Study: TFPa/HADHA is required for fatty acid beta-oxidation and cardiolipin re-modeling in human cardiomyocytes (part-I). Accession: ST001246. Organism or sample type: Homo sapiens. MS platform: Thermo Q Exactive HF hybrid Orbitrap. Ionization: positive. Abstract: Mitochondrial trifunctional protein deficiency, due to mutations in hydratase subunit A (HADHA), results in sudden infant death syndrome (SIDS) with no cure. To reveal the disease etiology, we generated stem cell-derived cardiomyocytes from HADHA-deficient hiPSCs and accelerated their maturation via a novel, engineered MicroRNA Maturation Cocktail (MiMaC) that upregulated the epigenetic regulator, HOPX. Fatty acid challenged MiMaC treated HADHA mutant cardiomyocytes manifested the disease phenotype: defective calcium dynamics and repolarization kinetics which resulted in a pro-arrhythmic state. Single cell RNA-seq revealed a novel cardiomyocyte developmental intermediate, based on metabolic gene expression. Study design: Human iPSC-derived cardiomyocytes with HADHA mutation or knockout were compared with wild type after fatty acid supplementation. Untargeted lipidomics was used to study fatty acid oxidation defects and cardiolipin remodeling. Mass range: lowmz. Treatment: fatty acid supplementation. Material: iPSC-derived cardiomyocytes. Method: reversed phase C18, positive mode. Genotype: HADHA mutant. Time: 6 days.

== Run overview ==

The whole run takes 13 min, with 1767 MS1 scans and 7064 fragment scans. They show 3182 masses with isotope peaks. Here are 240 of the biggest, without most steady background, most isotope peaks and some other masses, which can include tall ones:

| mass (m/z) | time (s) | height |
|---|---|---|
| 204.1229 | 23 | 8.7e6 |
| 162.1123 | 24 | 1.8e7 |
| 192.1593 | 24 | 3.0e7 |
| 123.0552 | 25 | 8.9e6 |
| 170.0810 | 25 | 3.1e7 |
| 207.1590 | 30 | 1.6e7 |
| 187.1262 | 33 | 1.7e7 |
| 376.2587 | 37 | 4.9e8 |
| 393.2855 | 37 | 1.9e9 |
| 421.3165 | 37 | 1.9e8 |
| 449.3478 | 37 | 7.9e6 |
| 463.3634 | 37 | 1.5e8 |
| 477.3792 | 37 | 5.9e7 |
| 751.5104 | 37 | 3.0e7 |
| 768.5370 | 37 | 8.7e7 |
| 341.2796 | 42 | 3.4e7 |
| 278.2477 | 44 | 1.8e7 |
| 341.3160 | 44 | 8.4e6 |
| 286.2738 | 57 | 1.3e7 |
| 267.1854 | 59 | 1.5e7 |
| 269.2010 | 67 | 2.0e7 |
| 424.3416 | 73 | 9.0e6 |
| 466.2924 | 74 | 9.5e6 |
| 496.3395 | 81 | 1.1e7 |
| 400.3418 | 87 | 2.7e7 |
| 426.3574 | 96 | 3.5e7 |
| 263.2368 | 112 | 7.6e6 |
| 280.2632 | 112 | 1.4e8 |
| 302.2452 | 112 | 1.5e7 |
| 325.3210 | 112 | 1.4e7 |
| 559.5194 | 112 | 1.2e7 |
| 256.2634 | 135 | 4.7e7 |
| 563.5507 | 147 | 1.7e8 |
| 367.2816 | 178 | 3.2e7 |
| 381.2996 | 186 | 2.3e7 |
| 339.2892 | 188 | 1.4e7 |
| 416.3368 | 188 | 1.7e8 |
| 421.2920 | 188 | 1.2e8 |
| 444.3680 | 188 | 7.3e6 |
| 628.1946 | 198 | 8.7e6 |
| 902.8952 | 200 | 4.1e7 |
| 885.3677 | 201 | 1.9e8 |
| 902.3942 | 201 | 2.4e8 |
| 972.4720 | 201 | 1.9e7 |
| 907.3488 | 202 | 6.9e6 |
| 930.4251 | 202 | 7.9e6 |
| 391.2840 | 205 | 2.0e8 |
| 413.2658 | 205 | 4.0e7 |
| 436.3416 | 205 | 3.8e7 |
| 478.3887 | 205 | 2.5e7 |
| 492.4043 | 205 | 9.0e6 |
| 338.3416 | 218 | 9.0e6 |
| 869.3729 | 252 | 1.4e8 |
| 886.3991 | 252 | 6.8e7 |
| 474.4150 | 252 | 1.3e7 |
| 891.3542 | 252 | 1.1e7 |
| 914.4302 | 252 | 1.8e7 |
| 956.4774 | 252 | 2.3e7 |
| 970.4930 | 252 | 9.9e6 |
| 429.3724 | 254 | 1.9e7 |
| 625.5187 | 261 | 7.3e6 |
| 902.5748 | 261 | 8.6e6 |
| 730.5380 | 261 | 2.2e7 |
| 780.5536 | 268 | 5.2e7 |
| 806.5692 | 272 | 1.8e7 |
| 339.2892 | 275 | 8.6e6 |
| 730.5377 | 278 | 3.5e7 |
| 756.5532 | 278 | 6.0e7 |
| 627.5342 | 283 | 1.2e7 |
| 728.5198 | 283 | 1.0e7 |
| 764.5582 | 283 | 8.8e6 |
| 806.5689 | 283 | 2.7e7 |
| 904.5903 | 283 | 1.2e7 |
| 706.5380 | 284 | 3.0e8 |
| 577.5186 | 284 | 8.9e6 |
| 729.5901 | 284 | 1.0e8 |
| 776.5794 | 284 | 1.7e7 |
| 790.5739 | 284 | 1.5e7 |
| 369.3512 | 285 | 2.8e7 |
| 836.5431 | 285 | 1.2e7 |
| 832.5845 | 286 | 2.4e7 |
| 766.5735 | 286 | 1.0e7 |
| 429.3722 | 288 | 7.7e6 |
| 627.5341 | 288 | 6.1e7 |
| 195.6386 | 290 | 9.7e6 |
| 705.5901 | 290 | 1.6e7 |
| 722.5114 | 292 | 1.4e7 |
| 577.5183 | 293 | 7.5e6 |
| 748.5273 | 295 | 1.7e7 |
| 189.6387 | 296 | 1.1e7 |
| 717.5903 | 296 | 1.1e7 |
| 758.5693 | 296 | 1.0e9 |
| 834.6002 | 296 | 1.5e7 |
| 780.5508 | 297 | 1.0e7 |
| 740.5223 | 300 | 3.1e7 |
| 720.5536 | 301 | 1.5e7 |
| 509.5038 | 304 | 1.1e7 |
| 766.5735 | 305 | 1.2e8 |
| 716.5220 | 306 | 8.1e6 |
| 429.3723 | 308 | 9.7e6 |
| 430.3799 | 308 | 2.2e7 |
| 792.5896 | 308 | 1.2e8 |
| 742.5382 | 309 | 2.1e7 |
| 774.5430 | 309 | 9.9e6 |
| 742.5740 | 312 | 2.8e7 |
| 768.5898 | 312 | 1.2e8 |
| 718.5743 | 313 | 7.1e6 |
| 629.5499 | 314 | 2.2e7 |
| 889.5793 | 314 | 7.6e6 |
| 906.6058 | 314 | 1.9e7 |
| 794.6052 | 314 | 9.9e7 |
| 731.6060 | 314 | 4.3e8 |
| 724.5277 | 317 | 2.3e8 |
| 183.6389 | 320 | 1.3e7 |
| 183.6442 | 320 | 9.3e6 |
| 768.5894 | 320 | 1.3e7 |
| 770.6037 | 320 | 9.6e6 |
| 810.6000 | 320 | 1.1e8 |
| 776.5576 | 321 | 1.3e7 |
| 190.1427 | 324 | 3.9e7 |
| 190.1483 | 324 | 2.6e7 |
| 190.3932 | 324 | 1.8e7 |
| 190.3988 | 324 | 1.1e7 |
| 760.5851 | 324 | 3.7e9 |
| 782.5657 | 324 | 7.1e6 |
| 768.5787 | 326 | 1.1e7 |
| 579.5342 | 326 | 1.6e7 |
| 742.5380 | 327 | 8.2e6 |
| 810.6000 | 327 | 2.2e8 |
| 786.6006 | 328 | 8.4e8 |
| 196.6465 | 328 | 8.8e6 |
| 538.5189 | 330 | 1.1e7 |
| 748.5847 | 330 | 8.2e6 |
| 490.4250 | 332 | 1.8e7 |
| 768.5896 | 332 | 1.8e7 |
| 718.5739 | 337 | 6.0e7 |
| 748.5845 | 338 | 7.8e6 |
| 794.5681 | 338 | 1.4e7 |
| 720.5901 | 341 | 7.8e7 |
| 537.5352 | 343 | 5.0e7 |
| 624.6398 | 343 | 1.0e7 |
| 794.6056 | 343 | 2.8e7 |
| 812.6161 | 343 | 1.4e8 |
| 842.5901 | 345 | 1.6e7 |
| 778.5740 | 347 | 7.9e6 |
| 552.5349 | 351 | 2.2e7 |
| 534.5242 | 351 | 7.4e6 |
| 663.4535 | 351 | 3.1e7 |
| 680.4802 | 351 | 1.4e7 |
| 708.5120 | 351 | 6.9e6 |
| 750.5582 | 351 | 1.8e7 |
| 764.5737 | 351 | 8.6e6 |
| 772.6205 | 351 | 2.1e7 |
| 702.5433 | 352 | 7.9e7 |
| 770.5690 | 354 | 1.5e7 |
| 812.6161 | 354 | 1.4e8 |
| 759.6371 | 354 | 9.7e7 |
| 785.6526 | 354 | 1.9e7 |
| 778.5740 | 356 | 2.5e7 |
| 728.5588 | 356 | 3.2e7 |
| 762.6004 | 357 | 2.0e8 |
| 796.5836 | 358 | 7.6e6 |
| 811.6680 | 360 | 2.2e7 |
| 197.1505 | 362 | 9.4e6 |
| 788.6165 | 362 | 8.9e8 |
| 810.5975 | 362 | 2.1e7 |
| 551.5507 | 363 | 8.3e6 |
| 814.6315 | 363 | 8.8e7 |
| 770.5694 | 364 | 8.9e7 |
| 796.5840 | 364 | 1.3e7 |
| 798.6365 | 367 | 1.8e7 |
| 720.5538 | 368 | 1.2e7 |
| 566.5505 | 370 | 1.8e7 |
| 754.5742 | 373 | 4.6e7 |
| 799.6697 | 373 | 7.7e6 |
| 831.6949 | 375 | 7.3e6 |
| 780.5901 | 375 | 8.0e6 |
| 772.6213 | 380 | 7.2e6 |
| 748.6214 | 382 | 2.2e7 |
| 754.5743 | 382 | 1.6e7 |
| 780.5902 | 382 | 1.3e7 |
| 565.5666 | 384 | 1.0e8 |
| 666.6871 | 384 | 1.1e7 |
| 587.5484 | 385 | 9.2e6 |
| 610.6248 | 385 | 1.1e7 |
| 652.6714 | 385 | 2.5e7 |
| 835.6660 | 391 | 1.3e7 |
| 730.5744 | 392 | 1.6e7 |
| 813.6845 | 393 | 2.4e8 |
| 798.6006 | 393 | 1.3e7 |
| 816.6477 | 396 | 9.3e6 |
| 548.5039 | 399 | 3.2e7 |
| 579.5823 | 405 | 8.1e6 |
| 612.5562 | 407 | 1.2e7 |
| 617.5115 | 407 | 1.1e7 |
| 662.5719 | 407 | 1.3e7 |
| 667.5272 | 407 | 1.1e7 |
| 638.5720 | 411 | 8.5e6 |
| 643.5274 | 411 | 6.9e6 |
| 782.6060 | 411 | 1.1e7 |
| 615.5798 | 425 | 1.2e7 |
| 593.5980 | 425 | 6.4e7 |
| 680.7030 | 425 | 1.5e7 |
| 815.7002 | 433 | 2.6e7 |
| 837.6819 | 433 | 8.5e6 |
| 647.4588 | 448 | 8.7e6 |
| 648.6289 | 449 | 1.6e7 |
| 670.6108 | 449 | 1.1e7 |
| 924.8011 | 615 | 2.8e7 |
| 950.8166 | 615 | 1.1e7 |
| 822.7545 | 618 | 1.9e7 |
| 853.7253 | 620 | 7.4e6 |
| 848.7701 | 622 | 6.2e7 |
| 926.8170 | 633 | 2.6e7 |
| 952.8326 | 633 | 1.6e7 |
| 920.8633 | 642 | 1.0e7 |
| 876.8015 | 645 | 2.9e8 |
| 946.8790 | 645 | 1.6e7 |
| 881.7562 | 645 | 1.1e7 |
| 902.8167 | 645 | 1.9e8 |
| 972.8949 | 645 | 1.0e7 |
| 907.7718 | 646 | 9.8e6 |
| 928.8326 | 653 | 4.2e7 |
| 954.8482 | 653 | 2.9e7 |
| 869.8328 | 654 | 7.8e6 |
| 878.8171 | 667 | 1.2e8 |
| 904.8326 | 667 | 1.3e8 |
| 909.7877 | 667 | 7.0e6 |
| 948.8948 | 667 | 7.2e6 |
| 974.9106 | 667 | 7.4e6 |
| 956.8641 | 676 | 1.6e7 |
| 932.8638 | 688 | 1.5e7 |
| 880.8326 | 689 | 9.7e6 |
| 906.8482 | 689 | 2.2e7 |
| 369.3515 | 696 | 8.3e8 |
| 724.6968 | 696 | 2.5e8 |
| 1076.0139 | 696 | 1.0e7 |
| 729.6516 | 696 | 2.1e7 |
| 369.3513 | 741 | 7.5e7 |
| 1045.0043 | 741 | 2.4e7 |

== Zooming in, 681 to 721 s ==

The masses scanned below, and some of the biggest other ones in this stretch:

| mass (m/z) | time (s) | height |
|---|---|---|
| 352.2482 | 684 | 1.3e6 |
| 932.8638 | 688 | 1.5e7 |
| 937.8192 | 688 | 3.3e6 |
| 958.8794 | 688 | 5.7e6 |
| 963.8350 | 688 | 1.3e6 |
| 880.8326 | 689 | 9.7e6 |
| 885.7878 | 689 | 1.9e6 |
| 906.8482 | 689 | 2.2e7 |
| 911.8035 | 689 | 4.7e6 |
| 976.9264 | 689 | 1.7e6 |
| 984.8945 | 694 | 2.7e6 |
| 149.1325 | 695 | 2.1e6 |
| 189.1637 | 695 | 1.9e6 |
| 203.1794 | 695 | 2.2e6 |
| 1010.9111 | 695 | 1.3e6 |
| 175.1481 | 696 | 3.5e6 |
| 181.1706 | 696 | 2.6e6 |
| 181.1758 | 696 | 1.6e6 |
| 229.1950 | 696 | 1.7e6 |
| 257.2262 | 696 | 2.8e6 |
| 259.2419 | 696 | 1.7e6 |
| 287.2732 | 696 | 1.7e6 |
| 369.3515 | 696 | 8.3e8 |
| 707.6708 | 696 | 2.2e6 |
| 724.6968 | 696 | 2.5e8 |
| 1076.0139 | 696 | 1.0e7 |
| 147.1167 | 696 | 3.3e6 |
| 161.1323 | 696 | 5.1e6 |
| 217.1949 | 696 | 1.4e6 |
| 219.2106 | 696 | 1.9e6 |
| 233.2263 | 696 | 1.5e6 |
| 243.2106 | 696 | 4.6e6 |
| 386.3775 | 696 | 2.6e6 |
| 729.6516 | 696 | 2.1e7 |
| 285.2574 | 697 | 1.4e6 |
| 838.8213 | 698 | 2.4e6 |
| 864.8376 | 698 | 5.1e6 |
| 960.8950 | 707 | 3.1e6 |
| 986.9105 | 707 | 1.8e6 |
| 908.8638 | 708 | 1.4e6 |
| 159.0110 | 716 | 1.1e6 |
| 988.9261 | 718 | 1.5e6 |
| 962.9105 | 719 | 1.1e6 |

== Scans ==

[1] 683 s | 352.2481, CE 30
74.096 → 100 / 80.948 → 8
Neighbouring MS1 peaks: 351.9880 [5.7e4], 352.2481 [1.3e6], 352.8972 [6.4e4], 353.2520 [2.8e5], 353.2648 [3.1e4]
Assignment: The ion is C20H34NO4+.

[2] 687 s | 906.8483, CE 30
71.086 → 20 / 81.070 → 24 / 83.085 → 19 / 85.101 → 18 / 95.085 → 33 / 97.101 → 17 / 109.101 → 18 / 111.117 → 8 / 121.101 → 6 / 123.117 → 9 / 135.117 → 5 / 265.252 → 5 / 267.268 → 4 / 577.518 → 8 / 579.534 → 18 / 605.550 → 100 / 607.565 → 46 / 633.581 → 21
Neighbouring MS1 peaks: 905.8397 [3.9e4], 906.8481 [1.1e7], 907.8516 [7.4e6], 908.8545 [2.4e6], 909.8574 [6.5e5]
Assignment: Lipid: TG 54:1 (C57H108O6, [M+NH4]+).

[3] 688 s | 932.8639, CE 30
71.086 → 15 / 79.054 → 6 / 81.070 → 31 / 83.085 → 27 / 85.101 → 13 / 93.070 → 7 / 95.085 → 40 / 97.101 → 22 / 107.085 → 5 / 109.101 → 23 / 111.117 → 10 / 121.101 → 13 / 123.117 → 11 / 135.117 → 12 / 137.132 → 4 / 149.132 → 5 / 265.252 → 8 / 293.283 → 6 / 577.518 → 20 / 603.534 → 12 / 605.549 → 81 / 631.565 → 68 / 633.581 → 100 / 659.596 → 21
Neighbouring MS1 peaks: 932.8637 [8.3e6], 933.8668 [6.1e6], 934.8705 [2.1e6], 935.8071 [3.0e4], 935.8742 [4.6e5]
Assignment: Peaks explained: 633.581 C41H77O4+, 631.565 C41H75O4+, 605.549 C39H73O4+. [M+NH4]+ of TG 56:2, C59H110O6 (rule-based lipid annotation). Sum composition; the individual chains are not resolved.

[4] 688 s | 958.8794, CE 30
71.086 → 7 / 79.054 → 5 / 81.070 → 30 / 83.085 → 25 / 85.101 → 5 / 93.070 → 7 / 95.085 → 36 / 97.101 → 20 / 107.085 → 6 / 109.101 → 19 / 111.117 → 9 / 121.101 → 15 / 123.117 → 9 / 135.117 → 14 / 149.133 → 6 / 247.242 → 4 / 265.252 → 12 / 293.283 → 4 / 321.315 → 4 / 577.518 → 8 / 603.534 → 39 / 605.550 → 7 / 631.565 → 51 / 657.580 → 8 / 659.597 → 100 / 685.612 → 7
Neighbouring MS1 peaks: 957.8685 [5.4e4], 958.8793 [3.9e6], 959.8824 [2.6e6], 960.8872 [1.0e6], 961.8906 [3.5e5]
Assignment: Level 3: TG 58:3 | C61H112O6 | [M+NH4]+.

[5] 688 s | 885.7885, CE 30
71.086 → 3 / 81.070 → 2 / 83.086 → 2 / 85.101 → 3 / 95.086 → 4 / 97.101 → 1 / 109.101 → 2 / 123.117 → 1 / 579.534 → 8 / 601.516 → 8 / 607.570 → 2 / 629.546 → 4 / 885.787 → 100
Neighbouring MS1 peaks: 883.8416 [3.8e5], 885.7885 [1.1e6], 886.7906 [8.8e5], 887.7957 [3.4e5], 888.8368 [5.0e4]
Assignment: Fragments: 629.546 C39H74NaO4+, 601.516 C37H70NaO4+, 95.086 C7H11+. Ion formula probably C55H106NaO6+.

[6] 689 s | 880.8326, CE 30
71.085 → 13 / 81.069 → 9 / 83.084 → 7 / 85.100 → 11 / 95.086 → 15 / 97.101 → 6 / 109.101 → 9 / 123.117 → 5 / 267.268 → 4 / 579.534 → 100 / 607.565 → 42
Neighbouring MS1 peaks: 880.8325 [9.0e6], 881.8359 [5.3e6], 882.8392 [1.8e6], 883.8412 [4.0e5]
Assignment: [M+NH4]+ of TG 52:0, C55H106O6 (rule-based lipid annotation). Only the total of carbons and double bonds is known.

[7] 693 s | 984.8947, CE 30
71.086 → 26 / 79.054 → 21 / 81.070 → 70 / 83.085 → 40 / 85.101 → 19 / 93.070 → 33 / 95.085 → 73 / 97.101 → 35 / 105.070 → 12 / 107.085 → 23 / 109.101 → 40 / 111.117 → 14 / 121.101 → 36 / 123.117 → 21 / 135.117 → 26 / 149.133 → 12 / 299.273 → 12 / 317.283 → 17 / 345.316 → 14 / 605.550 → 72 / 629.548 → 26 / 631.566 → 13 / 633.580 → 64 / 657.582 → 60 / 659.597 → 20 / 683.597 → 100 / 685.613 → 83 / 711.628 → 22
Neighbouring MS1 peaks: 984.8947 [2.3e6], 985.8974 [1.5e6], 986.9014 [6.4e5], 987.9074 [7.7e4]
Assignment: Peaks explained: 685.613 C45H81O4+, 683.597 C45H79O4+, 633.580 C41H77O4+, 605.550 C39H73O4+, 95.085 C7H11+, 81.070 C6H9+. [M+NH4]+ of TG 60:4, C63H114O6 (rule-based lipid annotation). Only the total of carbons and double bonds is known.

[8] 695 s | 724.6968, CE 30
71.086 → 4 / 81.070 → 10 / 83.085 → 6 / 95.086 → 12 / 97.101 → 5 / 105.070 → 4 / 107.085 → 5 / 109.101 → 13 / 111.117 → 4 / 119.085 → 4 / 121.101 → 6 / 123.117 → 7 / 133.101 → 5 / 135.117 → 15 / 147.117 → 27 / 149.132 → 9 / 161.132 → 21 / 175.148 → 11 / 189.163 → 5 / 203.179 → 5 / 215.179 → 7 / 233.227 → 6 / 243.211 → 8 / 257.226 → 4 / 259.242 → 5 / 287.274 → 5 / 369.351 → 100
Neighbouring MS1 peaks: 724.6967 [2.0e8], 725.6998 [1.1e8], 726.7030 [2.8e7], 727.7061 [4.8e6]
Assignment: CE 22:1, C49H86O2, [M+NH4]+; cholesteryl ester by its class-specific fragments.

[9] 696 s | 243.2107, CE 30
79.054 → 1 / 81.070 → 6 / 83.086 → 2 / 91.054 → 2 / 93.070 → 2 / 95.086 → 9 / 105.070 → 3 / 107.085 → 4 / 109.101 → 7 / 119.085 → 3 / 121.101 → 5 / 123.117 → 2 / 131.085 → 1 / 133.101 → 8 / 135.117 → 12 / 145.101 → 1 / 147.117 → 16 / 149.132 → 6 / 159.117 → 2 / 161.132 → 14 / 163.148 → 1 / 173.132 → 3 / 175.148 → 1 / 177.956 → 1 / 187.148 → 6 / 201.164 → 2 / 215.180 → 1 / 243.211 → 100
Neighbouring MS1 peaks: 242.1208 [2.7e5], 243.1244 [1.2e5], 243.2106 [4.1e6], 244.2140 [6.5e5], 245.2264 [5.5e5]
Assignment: Assigned product ions: 161.132 C12H17+, 147.117 C11H15+, 135.117 C10H15+, 133.101 C10H13+, 109.101 C8H13+, 95.086 C7H11+. The ion is C18H27+.

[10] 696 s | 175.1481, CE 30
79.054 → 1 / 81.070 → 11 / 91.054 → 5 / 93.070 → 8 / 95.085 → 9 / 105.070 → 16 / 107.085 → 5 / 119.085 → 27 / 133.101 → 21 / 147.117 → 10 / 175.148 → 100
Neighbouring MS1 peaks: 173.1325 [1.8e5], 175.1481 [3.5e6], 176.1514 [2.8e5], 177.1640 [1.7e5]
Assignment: Appears at about the same time as scan 8, whose fragments include this mass, so it may be a piece broken off in the ion source. Without that clue: Assigned product ions: 133.101 C10H13+, 119.085 C9H11+. The ion is C13H19+.

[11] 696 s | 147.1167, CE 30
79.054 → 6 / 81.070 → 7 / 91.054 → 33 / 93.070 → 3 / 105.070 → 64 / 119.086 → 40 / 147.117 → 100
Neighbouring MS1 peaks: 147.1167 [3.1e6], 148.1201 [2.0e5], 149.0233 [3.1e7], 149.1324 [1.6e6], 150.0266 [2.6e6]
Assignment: Comes out with scan 8, whose fragments include this mass, so it may be a piece broken off in the ion source. Without that clue: Fragment formulas: 119.086 C9H11+, 105.070 C8H9+, 93.070 C7H9+, 91.054 C7H7+, 81.070 C6H9+, 79.054 C6H7+. The ion is C11H15+.

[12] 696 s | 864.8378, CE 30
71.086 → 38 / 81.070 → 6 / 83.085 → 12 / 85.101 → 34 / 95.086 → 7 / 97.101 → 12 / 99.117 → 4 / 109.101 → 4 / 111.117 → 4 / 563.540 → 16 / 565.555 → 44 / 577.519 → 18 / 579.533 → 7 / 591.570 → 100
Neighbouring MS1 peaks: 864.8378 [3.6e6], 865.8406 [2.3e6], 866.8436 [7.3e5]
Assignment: C55H110NO5+; most likely C55H106O5 as [M+NH4]+. No structure assigned. Likely class: Glycerolipids.

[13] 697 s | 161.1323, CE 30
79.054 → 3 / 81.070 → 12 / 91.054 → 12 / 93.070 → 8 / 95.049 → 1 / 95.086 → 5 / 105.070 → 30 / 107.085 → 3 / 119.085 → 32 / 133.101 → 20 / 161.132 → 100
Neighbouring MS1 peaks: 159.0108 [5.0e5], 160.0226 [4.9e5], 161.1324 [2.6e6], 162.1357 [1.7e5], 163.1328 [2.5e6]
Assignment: Elutes with scan 8, which has this ion among its fragments, so it may be a piece broken off in the ion source. From this scan alone: The ion is C12H17+.

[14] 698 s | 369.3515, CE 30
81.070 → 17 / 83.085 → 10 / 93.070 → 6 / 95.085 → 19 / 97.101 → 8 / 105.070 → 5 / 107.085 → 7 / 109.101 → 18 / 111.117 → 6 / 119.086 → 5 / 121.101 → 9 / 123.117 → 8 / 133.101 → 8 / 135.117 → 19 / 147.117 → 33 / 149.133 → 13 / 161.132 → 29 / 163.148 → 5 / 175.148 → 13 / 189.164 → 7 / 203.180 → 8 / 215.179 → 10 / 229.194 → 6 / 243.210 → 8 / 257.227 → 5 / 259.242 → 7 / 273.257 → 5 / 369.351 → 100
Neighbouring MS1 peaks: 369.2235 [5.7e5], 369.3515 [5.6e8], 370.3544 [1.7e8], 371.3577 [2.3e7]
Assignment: The ion is C27H45+. Likely class: Steroids and steroid derivatives.

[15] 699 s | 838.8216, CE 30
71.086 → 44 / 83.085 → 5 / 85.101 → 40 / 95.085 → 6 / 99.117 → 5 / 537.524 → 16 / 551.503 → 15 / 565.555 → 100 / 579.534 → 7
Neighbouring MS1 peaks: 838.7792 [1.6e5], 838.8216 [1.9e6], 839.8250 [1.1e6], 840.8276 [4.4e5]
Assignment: Peaks explained: 565.555 C37H73O3+, 537.524 C35H69O3+, 95.085 C7H11+, 85.101 C6H13+, 83.085 C6H11+, 71.086 C5H11+. C53H108NO5+; most likely C53H104O5 as [M+NH4]+. No structure assigned. Likely class: Glycerolipids.

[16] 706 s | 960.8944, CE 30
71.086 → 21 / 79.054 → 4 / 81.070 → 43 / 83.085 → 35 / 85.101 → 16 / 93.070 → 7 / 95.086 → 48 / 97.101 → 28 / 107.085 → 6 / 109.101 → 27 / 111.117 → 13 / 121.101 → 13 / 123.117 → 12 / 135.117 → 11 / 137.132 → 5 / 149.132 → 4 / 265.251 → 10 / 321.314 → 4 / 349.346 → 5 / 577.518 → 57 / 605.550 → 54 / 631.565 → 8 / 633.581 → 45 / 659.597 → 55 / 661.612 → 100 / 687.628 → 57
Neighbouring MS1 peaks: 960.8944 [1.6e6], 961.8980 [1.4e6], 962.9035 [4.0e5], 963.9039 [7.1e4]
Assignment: Assigned product ions: 687.628 C45H83O4+, 661.612 C43H81O4+, 659.597 C43H79O4+, 577.518 C37H69O4+. Level 3: TG 58:2 | C61H114O6 | [M+NH4]+.

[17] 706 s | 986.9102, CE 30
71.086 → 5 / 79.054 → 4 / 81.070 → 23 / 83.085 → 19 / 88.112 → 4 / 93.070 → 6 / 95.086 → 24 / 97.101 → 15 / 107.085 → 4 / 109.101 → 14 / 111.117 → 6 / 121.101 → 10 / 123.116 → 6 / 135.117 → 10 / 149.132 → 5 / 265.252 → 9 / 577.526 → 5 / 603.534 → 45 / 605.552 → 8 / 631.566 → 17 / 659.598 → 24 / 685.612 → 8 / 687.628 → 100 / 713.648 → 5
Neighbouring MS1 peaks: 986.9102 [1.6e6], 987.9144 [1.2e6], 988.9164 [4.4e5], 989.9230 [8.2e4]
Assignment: triacylglycerol; TG 60:3; C63H116O6; [M+NH4]+.

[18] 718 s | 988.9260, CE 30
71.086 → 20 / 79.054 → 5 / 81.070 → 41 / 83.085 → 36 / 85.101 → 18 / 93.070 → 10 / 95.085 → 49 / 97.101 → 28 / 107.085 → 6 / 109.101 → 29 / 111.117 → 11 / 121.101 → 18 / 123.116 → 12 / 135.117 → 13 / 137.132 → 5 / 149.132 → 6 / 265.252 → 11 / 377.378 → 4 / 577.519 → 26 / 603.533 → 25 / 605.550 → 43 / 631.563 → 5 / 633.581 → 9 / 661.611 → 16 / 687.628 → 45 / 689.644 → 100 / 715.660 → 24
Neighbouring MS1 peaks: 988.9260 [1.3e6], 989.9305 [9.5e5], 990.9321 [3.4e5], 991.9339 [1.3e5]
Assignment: Level 3: TG 60:2 | C63H118O6 | [M+NH4]+.

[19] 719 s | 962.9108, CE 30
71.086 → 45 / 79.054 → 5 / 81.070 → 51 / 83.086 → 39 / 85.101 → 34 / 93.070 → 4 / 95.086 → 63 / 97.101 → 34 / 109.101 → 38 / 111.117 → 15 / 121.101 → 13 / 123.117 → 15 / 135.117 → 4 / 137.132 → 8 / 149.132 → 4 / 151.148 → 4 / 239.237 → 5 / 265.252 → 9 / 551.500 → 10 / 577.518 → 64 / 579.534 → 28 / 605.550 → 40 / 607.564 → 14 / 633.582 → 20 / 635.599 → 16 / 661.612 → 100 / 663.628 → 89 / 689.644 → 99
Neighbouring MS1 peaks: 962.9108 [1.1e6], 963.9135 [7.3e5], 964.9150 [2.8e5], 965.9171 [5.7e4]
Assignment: [M+NH4]+ of TG 58:1, C61H116O6 (rule-based lipid annotation). Sum composition; the individual chains are not resolved.

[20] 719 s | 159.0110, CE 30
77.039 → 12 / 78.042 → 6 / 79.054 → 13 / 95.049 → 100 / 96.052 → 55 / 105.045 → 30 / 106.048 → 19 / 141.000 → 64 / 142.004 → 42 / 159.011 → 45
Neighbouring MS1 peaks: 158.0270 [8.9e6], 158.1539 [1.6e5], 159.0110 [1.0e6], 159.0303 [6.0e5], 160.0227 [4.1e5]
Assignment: C6H6O3S, seen as [M+H]+; assigned to Benzenesulfonic acid, O=S(=O)(O)c1ccccc1.
Ranked candidates for C6H6O3S [M+H]+: Benzenesulfonic acid, O=S(=O)(O)c1ccccc1 (0.96) | other (0.04)

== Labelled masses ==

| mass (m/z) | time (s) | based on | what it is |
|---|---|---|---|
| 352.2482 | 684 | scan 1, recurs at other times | C20H34NO4+ (perhaps background, or a peak's tail) |
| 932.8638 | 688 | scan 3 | TG 56:2, C59H110O6 [M+NH4]+ |
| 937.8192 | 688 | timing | probably [M+Na]+ of the molecule that gives 932.8638 (TG 56:2) |
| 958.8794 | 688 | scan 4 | TG 58:3, C61H112O6 [M+NH4]+ |
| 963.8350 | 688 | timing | probably [M+Na]+ of the molecule that gives 958.8794 (TG 58:3) |
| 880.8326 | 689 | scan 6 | TG 52:0, C55H106O6 [M+NH4]+ |
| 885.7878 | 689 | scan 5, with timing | probably [M+Na]+ of the molecule that gives 880.8326 (TG 52:0) |
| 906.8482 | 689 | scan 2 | TG 54:1, C57H108O6 [M+NH4]+ |
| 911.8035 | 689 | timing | probably [M+Na]+ of the molecule that gives 906.8482 (TG 54:1) |
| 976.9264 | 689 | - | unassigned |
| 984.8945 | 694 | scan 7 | TG 60:4, C63H114O6 [M+NH4]+ |
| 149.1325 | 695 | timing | probably an in-source fragment of the molecule that gives 984.8945 (TG 60:4) |
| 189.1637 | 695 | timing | probably an in-source fragment of the molecule that gives 369.3515 (C27H45+) |
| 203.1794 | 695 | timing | probably an in-source fragment of the molecule that gives 369.3515 (C27H45+) |
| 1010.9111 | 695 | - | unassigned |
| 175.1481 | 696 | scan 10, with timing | C13H19+, probably an in-source fragment of the molecule that gives 724.6968 (CE 22:1) |
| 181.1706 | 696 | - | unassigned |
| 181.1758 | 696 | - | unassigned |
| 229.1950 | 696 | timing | probably an in-source fragment of the molecule that gives 369.3515 (C27H45+) |
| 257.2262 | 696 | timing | probably an in-source fragment of the molecule that gives 369.3515 (C27H45+) |
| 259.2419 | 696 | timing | probably an in-source fragment of the molecule that gives 369.3515 (C27H45+) |
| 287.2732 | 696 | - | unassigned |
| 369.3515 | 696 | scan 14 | C27H45+ |
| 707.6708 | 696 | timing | probably [M+H]+ of the molecule that gives 724.6968 (CE 22:1) |
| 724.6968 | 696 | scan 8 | CE 22:1, C49H86O2 [M+NH4]+ |
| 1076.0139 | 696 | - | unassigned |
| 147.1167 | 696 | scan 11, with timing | C11H15+, probably an in-source fragment of the molecule that gives 724.6968 (CE 22:1) |
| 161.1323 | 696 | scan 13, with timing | C12H17+, probably an in-source fragment of the molecule that gives 724.6968 (CE 22:1) |
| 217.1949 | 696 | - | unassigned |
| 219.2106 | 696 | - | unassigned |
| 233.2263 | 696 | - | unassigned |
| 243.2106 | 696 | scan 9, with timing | C18H27+, probably an in-source fragment of the molecule that gives 369.3515 (C27H45+) |
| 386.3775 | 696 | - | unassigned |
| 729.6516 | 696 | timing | probably [M+Na]+ of the molecule that gives 724.6968 (CE 22:1) |
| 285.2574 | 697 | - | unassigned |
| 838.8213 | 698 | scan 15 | probably C53H104O5 [M+NH4]+ |
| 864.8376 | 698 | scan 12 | probably C55H106O5 [M+NH4]+ |
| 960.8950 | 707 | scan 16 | TG 58:2, C61H114O6 [M+NH4]+ |
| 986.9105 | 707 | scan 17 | TG 60:3, C63H116O6 [M+NH4]+ |
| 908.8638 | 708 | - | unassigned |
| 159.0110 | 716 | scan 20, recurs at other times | Benzenesulfonic acid, C6H6O3S [M+H]+, usually a lab contaminant (perhaps background, or a peak's tail) |
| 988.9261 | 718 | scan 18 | TG 60:2, C63H118O6 [M+NH4]+ |
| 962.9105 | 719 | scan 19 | TG 58:1, C61H116O6 [M+NH4]+ |

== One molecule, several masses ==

- At 688 s, 2 masses probably come from one molecule, TG 56:2 (C59H110O6): 932.8638 [M+NH4]+ and 937.8192 [M+Na]+.
- At 688 s, 2 masses probably come from one molecule, TG 58:3 (C61H112O6): 958.8794 [M+NH4]+ and 963.8350 [M+Na]+.
- At 689 s, 2 masses probably come from one molecule, TG 54:1 (C57H108O6): 906.8482 [M+NH4]+ and 911.8035 [M+Na]+.
- At 689 s, 2 masses probably come from one molecule, TG 52:0 (C55H106O6): 880.8326 [M+NH4]+ and 885.7878 [M+Na]+.
- At 694 s, 2 masses probably come from one molecule, TG 60:4 (C63H114O6): 984.8945 [M+NH4]+ and 149.1325 fragment.
- At 696 s, 6 masses probably come from one molecule, CE 22:1 (C49H86O2): 724.6968 [M+NH4]+, 707.6708 [M+H]+, 729.6516 [M+Na]+, 147.1167 fragment, 161.1323 fragment and 175.1481 fragment.